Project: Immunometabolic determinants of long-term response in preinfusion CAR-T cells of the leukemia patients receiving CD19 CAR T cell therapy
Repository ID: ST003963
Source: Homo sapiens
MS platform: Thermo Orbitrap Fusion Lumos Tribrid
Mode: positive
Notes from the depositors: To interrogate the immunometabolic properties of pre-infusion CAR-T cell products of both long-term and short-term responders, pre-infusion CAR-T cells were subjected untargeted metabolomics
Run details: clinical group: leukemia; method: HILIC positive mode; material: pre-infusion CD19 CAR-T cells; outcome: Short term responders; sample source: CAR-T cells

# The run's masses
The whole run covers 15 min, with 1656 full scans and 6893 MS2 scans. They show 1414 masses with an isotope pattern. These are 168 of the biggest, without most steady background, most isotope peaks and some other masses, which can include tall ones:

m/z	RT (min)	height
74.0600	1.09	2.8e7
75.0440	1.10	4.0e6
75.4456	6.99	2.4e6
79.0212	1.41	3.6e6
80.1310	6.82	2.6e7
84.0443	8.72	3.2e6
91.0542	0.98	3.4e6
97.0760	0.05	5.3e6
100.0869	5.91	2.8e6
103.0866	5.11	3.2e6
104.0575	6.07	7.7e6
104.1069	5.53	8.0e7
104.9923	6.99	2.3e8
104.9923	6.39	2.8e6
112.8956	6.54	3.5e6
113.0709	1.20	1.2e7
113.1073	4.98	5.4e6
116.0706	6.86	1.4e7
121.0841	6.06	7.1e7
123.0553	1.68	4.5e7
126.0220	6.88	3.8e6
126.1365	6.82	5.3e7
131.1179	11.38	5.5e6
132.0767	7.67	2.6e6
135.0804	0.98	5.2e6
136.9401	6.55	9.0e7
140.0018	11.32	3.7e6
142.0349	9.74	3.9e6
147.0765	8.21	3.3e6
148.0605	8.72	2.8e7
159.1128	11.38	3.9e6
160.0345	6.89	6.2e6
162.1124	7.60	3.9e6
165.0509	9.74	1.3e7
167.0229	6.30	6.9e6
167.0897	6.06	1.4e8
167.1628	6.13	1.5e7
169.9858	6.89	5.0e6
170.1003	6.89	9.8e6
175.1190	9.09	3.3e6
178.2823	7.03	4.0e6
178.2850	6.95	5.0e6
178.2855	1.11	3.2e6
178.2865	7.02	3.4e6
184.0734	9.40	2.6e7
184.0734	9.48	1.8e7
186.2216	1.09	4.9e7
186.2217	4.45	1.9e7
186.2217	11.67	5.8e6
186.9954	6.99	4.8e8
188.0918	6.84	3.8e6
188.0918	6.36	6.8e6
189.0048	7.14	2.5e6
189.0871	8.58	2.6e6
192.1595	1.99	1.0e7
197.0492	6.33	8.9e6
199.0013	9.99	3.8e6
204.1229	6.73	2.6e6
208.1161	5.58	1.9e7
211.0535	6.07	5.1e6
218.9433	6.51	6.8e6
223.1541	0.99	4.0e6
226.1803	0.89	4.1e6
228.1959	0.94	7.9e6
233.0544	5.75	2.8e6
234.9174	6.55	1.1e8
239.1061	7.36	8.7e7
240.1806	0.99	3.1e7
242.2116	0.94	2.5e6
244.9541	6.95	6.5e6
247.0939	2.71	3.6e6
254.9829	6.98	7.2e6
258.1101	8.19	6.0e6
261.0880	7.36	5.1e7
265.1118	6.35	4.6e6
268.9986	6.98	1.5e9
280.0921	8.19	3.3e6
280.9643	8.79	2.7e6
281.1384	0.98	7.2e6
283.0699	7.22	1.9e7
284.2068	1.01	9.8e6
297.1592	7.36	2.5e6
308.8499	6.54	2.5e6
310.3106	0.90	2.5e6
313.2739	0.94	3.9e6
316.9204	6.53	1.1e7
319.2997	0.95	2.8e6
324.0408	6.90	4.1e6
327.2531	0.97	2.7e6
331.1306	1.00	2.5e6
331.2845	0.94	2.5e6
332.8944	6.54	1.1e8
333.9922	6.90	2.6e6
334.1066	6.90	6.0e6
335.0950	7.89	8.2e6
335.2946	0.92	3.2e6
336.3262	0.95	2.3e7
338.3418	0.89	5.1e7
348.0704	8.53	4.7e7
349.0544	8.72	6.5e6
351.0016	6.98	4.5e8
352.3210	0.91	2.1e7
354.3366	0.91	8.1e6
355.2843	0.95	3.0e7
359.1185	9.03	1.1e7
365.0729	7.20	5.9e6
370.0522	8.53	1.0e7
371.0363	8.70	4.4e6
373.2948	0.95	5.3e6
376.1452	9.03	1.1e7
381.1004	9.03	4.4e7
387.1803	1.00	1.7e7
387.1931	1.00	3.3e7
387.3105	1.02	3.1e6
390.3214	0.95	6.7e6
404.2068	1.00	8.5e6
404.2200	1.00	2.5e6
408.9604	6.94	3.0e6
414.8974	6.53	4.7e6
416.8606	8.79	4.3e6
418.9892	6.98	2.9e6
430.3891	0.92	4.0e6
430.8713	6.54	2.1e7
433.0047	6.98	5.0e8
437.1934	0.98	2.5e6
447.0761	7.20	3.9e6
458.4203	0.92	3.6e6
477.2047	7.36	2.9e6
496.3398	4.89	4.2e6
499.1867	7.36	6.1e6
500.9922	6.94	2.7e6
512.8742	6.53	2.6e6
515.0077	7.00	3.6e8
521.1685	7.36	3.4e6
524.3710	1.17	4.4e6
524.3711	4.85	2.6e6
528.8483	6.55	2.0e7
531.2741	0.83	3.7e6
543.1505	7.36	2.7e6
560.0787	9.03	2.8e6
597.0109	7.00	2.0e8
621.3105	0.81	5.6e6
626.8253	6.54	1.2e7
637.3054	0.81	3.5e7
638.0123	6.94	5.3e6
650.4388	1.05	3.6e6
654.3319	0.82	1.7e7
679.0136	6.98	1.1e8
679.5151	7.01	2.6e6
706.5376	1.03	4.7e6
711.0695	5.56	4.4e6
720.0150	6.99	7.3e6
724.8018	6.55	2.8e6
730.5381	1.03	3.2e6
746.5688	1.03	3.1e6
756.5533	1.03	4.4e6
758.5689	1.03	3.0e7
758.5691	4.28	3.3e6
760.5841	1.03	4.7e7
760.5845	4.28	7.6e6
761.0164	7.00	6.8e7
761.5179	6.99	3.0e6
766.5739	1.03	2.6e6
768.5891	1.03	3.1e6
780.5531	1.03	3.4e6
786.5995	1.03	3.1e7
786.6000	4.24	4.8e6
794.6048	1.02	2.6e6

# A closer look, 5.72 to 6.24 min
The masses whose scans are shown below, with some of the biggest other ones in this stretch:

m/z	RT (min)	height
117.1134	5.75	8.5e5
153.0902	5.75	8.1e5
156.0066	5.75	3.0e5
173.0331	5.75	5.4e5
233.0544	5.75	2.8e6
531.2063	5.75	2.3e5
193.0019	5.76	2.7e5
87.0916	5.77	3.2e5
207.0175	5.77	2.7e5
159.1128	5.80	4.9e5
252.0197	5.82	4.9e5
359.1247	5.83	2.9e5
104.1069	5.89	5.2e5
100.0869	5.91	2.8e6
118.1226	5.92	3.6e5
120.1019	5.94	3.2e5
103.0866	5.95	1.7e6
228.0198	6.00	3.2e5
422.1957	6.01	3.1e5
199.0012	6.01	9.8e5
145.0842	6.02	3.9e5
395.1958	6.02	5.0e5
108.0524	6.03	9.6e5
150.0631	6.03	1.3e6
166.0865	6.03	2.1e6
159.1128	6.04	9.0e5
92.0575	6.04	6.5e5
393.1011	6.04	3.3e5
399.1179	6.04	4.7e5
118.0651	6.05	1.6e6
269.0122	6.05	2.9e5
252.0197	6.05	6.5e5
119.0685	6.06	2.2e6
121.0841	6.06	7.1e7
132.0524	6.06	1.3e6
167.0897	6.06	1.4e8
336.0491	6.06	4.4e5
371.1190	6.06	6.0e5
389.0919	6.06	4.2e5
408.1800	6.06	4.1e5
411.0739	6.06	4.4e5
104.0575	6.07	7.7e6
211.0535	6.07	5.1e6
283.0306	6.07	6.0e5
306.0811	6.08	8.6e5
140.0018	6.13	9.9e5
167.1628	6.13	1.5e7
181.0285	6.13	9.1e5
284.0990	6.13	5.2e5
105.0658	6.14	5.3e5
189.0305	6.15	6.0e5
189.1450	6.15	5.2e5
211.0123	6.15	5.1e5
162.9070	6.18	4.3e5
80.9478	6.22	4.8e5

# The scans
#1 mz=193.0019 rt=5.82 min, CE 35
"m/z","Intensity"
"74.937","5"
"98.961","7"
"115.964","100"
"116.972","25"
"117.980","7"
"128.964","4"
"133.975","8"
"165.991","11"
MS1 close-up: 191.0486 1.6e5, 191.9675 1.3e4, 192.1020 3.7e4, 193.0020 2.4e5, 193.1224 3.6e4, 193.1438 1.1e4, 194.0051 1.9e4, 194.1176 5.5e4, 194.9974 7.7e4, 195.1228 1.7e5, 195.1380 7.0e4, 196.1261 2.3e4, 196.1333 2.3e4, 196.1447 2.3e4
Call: Likely inorganic or metal-containing ion. Confidence 0.80.

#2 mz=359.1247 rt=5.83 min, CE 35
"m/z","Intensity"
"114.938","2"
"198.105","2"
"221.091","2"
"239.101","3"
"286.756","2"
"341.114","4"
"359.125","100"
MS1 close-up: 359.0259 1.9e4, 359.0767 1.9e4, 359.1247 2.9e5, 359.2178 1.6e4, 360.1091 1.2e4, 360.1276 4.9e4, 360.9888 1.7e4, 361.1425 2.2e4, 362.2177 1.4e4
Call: Ion formula probably C13H24N2NaO6S+. This ion alone may not settle the call. Confidence 0.73.
Assigned peaks: m/z 221.091 C9H14N2NaO3+ | m/z 239.101 C9H16N2NaO4+ | m/z 341.114 C13H22N2NaO5S+ (loss of H2O) | m/z 359.125 C13H24N2NaO6S+ precursor

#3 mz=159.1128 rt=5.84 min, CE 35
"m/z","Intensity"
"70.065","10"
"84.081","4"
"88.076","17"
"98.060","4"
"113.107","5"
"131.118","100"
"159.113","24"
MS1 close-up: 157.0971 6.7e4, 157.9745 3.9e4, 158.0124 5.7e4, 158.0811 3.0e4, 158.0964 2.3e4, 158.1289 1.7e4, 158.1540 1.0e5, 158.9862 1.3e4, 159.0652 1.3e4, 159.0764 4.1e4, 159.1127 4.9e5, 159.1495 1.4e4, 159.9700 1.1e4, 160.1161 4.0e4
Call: Likely 4-(2-hydroxyethyl)piperazine-1-carbaldehyde, O=CN1CCN(CCO)CC1 (C7H14N2O2, [M+H]+). Confidence 0.74.
Assigned peaks: m/z 70.065 C4H8N+ (loss of C3H7NO2) | m/z 84.081 C5H10N+ (loss of C2H5NO2) | m/z 88.076 C4H10NO+ (loss of C3H5NO) | m/z 98.060 C5H8NO+ (loss of C2H7NO) | m/z 113.107 C6H13N2+ (loss of CH2O2) | m/z 131.118 C6H15N2O+ (loss of CO) | m/z 159.113 C7H15N2O2+ precursor
Ranked candidates for C7H14N2O2 [M+H]+: 4-(2-hydroxyethyl)piperazine-1-carbaldehyde, O=CN1CCN(CCO)CC1 74% | 1-(2-hydroxyethyl)-3-methylpiperazin-2-one, CC1NCCN(CCO)C1=O 3% | other 23%

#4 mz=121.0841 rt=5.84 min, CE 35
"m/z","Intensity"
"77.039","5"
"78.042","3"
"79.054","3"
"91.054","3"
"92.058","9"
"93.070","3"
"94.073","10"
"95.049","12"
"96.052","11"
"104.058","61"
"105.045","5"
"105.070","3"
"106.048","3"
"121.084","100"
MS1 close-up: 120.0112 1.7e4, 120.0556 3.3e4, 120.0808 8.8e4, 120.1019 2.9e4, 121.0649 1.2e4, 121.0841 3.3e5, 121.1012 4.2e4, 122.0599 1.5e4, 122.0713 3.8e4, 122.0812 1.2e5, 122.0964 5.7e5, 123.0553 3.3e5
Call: Composition C8H10N+; not identified further. The selected precursor is its M+1 isotope peak.

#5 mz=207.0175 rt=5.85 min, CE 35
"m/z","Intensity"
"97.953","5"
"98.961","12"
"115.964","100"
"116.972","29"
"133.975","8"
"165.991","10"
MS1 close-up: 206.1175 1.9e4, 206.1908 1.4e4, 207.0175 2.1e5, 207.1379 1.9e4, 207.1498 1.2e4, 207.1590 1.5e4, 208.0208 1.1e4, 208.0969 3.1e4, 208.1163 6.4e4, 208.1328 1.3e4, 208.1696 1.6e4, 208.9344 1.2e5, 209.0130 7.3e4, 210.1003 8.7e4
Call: Likely inorganic or metal-containing ion. Confidence 0.80.

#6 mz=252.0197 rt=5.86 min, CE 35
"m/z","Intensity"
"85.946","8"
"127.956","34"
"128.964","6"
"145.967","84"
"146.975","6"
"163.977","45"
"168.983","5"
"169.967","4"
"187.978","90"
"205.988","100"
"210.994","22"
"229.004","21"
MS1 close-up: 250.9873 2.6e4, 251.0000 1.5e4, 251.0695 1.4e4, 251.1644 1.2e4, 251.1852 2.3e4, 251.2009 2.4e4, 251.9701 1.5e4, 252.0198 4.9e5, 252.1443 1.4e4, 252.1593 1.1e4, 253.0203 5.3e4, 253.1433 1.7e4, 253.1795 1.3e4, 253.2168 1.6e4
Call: Likely inorganic or metal-containing ion. Confidence 0.80.

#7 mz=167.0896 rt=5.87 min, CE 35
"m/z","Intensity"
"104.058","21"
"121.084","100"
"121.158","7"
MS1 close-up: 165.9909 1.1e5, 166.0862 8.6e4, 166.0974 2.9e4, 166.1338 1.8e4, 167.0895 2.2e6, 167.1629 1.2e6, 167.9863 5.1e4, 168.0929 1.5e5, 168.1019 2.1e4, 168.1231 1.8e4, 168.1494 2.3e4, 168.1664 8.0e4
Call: Composition C9H12NO2+; not identified further. The selected precursor is its M+1 isotope peak.

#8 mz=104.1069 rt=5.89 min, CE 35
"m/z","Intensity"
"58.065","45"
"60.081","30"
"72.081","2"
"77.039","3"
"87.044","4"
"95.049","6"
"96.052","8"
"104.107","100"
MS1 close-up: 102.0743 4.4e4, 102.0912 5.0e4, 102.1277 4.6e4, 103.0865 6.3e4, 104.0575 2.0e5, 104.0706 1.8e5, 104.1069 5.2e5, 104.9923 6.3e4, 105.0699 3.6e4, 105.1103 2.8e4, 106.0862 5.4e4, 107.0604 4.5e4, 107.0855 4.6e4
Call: Likely Choline, C[N+](C)(C)CCO (C5H14NO, [M]+). Confidence 0.89.
Assigned peaks: m/z 58.065 C3H8N+ dimethyliminium | m/z 60.081 C3H10N+ protonated trimethylamine | m/z 72.081 C4H10N+ (loss of CH4O) | m/z 104.107 C5H14NO+ precursor
Ranked candidates for C5H14NO [M]+: Choline, C[N+](C)(C)CCO 89% | other 11%

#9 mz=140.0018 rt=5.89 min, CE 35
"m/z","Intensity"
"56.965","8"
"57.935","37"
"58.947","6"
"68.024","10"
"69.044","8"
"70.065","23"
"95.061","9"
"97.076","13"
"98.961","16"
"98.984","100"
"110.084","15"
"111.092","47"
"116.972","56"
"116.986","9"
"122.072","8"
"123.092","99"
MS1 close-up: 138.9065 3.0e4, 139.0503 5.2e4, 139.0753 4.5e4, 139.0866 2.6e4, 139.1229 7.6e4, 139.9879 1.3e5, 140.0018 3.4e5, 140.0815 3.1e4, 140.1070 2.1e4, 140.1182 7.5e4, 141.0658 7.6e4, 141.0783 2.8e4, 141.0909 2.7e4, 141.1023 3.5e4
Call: Likely inorganic or metal-containing ion. A better scan would help confirm this. Confidence 0.78.

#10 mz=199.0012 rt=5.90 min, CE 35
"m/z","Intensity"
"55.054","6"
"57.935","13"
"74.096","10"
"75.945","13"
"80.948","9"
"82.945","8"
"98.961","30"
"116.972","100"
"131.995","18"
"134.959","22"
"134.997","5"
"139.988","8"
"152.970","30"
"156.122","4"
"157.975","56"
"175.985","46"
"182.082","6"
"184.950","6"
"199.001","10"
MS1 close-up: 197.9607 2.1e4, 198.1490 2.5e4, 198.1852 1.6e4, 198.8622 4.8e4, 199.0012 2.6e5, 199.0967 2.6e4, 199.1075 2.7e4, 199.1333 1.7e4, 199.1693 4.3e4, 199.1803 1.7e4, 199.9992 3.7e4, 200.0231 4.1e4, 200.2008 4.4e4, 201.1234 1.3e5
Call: Likely inorganic or metal-containing ion. Confidence 0.80.

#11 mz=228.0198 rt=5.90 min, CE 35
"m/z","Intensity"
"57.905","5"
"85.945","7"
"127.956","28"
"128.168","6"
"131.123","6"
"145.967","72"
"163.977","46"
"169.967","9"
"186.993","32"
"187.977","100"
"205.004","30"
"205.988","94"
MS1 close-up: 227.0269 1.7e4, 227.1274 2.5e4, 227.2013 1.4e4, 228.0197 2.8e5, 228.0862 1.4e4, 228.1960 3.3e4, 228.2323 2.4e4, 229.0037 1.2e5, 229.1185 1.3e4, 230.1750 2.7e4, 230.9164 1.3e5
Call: Likely inorganic or metal-containing ion. Confidence 0.80.

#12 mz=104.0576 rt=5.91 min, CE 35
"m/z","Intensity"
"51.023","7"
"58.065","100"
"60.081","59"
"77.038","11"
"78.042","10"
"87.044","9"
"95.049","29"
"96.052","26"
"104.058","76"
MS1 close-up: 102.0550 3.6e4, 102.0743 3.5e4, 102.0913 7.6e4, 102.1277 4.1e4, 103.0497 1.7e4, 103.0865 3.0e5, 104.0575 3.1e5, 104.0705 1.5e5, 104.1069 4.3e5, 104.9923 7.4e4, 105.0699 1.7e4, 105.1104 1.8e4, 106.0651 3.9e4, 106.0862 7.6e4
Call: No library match. Formula: undetermined. Small ions: 58.065 C3H8N+. The spectrum may be mixed.

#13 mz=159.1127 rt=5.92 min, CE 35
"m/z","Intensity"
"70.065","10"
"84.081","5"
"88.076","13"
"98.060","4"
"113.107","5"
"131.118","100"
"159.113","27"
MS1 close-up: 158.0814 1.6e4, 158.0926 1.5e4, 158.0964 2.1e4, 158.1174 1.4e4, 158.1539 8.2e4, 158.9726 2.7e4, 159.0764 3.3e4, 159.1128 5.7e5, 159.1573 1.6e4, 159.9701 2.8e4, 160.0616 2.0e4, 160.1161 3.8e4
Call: Likely 4-(2-hydroxyethyl)piperazine-1-carbaldehyde, O=CN1CCN(CCO)CC1 (C7H14N2O2, [M+H]+). Confidence 0.74.
Assigned peaks: m/z 70.065 C4H8N+ (loss of C3H7NO2) | m/z 84.081 C5H10N+ (loss of C2H5NO2) | m/z 88.076 C4H10NO+ (loss of C3H5NO) | m/z 98.060 C5H8NO+ (loss of C2H7NO) | m/z 113.107 C6H13N2+ (loss of CH2O2) | m/z 131.118 C6H15N2O+ (loss of CO) | m/z 159.113 C7H15N2O2+ precursor
Ranked candidates for C7H14N2O2 [M+H]+: 4-(2-hydroxyethyl)piperazine-1-carbaldehyde, O=CN1CCN(CCO)CC1 74% | 1-(2-hydroxyethyl)-3-methylpiperazin-2-one, CC1NCCN(CCO)C1=O 3% | other 23%

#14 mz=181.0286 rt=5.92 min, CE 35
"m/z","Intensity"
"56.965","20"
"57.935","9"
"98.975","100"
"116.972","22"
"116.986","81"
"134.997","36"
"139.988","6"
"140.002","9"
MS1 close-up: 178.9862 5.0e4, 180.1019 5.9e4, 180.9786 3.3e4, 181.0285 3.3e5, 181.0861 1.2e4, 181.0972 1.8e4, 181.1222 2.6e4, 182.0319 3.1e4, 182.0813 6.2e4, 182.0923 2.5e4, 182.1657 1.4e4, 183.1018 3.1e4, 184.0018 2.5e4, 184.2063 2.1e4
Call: Likely inorganic or metal-containing ion. Confidence 0.80.

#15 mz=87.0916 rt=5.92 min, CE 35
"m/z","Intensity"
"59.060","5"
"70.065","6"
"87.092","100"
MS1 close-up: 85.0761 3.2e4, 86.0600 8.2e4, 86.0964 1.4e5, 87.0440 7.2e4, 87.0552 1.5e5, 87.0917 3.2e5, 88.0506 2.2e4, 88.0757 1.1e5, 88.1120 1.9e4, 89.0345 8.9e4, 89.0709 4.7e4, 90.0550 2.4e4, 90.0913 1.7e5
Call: Tentatively Piperazine, C1CNCCN1 or a related isomer (C4H10N2, [M+H]+). Confidence 0.52.
Assigned peaks: m/z 59.060 C2H7N2+ (loss of C2H4) | m/z 70.065 C4H8N+ (loss of NH3) | m/z 87.092 C4H11N2+ precursor
Ranked candidates for C4H10N2 [M+H]+: Piperazine, C1CNCCN1 47% | other 53%

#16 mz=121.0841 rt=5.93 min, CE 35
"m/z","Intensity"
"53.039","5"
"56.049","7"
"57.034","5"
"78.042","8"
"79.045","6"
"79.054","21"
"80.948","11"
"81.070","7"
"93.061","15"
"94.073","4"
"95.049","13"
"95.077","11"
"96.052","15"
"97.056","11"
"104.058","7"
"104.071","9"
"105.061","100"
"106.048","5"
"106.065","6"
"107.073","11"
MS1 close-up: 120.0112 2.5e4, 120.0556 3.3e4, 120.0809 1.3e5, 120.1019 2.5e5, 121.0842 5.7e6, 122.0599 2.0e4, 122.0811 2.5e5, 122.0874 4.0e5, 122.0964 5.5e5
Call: Composition C8H10N+; not identified further. The selected precursor is its M+1 isotope peak.

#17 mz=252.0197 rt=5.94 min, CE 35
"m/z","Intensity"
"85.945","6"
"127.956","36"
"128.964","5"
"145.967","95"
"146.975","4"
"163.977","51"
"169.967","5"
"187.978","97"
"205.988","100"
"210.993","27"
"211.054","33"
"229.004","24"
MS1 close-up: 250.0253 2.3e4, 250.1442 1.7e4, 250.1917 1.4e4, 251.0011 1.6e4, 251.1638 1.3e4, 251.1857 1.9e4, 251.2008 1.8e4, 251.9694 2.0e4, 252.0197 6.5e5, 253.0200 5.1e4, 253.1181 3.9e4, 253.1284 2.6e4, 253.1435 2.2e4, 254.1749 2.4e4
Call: Likely inorganic or metal-containing ion. Confidence 0.80.

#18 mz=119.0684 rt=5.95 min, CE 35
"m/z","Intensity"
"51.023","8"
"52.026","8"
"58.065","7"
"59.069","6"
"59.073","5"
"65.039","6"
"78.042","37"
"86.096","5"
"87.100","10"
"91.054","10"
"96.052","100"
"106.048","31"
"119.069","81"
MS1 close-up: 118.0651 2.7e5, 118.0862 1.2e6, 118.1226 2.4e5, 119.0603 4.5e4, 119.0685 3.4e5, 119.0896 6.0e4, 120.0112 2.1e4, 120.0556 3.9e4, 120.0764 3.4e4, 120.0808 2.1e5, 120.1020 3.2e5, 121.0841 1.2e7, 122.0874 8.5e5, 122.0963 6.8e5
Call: Composition C8H8N+; not identified further. The selected precursor is its M+1 isotope peak.

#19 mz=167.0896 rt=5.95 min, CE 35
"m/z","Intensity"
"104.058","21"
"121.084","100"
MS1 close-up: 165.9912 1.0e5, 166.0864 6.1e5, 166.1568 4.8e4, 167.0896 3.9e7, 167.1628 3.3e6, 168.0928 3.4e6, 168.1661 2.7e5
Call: Composition C9H12NO2+; not identified further. The selected precursor is its M+1 isotope peak.

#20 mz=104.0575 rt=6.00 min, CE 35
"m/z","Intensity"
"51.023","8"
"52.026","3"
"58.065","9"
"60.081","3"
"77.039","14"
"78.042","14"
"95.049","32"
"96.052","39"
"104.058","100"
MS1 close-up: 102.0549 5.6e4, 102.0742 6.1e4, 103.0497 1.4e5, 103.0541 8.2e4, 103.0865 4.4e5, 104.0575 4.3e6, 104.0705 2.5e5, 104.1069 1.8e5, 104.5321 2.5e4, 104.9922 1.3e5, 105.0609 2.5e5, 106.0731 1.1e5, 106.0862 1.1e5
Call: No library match. Formula: undetermined. Small ions: 58.065 C3H8N+.

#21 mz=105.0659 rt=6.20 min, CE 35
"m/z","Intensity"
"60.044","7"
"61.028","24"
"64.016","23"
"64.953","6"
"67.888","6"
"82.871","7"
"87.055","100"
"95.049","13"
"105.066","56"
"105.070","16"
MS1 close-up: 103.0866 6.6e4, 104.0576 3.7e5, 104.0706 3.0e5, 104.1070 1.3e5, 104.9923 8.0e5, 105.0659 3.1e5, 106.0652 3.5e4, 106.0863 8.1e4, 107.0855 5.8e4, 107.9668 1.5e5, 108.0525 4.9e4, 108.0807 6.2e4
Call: C3H9N2O2+; most likely C3H8N2O2 as [M+H]+. No structure assigned. Confidence 0.89. The spectrum may be mixed.
Assigned peaks: m/z 60.044 C2H6NO+ (loss of CH3NO) | m/z 61.028 C2H5O2+ (loss of CH4N2) | m/z 87.055 C3H7N2O+ (loss of H2O) | m/z 105.066 C3H9N2O2+ precursor
Ranked candidates for C3H8N2O2 [M+H]+: 3-hydrazinylpropanoic acid, NNCCC(=O)O 11% | other 89%

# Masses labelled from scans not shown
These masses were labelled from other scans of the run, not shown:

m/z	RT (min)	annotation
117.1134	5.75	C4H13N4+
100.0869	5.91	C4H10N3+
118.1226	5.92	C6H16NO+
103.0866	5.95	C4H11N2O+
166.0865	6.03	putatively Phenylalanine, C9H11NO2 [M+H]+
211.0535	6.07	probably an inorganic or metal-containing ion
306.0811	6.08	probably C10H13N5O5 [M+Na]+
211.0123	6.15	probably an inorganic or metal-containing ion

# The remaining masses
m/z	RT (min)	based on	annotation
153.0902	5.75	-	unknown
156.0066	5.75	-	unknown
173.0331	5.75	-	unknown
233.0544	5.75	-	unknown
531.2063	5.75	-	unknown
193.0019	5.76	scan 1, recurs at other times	probably an inorganic or metal-containing ion (perhaps background, or a peak's tail)
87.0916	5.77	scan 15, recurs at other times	tentatively Piperazine or an isomer, C4H10N2 [M+H]+ (perhaps background, or a peak's tail)
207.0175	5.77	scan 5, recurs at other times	probably an inorganic or metal-containing ion (perhaps background, or a peak's tail)
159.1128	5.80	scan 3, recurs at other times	likely 4-(2-hydroxyethyl)piperazine-1-carbaldehyde, C7H14N2O2 [M+H]+, usually a lab contaminant (perhaps background, or a peak's tail)
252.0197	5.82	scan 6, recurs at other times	probably an inorganic or metal-containing ion (perhaps background, or a peak's tail)
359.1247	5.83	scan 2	tentatively C13H24N2NaO6S+
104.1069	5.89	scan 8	likely Choline, C5H14NO [M]+
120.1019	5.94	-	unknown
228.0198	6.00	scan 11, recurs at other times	probably an inorganic or metal-containing ion (perhaps background, or a peak's tail)
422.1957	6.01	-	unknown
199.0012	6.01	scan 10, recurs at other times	probably an inorganic or metal-containing ion (perhaps background, or a peak's tail)
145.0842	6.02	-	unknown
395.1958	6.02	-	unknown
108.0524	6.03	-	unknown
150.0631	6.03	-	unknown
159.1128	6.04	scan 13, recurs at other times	likely 4-(2-hydroxyethyl)piperazine-1-carbaldehyde, C7H14N2O2 [M+H]+, usually a lab contaminant (perhaps background, or a peak's tail)
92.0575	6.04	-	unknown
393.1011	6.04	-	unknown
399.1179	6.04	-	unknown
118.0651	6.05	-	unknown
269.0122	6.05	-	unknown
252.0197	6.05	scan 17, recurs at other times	probably an inorganic or metal-containing ion (perhaps background, or a peak's tail)
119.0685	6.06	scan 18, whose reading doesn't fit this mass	unknown
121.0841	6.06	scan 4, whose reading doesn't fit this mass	unknown
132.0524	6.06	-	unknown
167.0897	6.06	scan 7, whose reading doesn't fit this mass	unknown
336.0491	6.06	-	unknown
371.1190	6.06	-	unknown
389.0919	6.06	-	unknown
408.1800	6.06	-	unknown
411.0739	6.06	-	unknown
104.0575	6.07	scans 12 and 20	unknown
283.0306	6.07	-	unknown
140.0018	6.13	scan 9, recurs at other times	probably an inorganic or metal-containing ion (perhaps background, or a peak's tail)
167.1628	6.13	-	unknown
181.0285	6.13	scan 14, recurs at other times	probably an inorganic or metal-containing ion (perhaps background, or a peak's tail)
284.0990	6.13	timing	probably [M+H]+ of the molecule that gives 306.0811 (C10H13N5O5)
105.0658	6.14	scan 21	probably C3H8N2O2 [M+H]+ (the spectrum may be mixed)
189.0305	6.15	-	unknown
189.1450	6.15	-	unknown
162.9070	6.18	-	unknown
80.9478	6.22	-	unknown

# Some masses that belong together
- At 6.08 min, 2 masses probably come from one molecule, C10H13N5O5: 306.0811 [M+Na]+ and 284.0990 [M+H]+.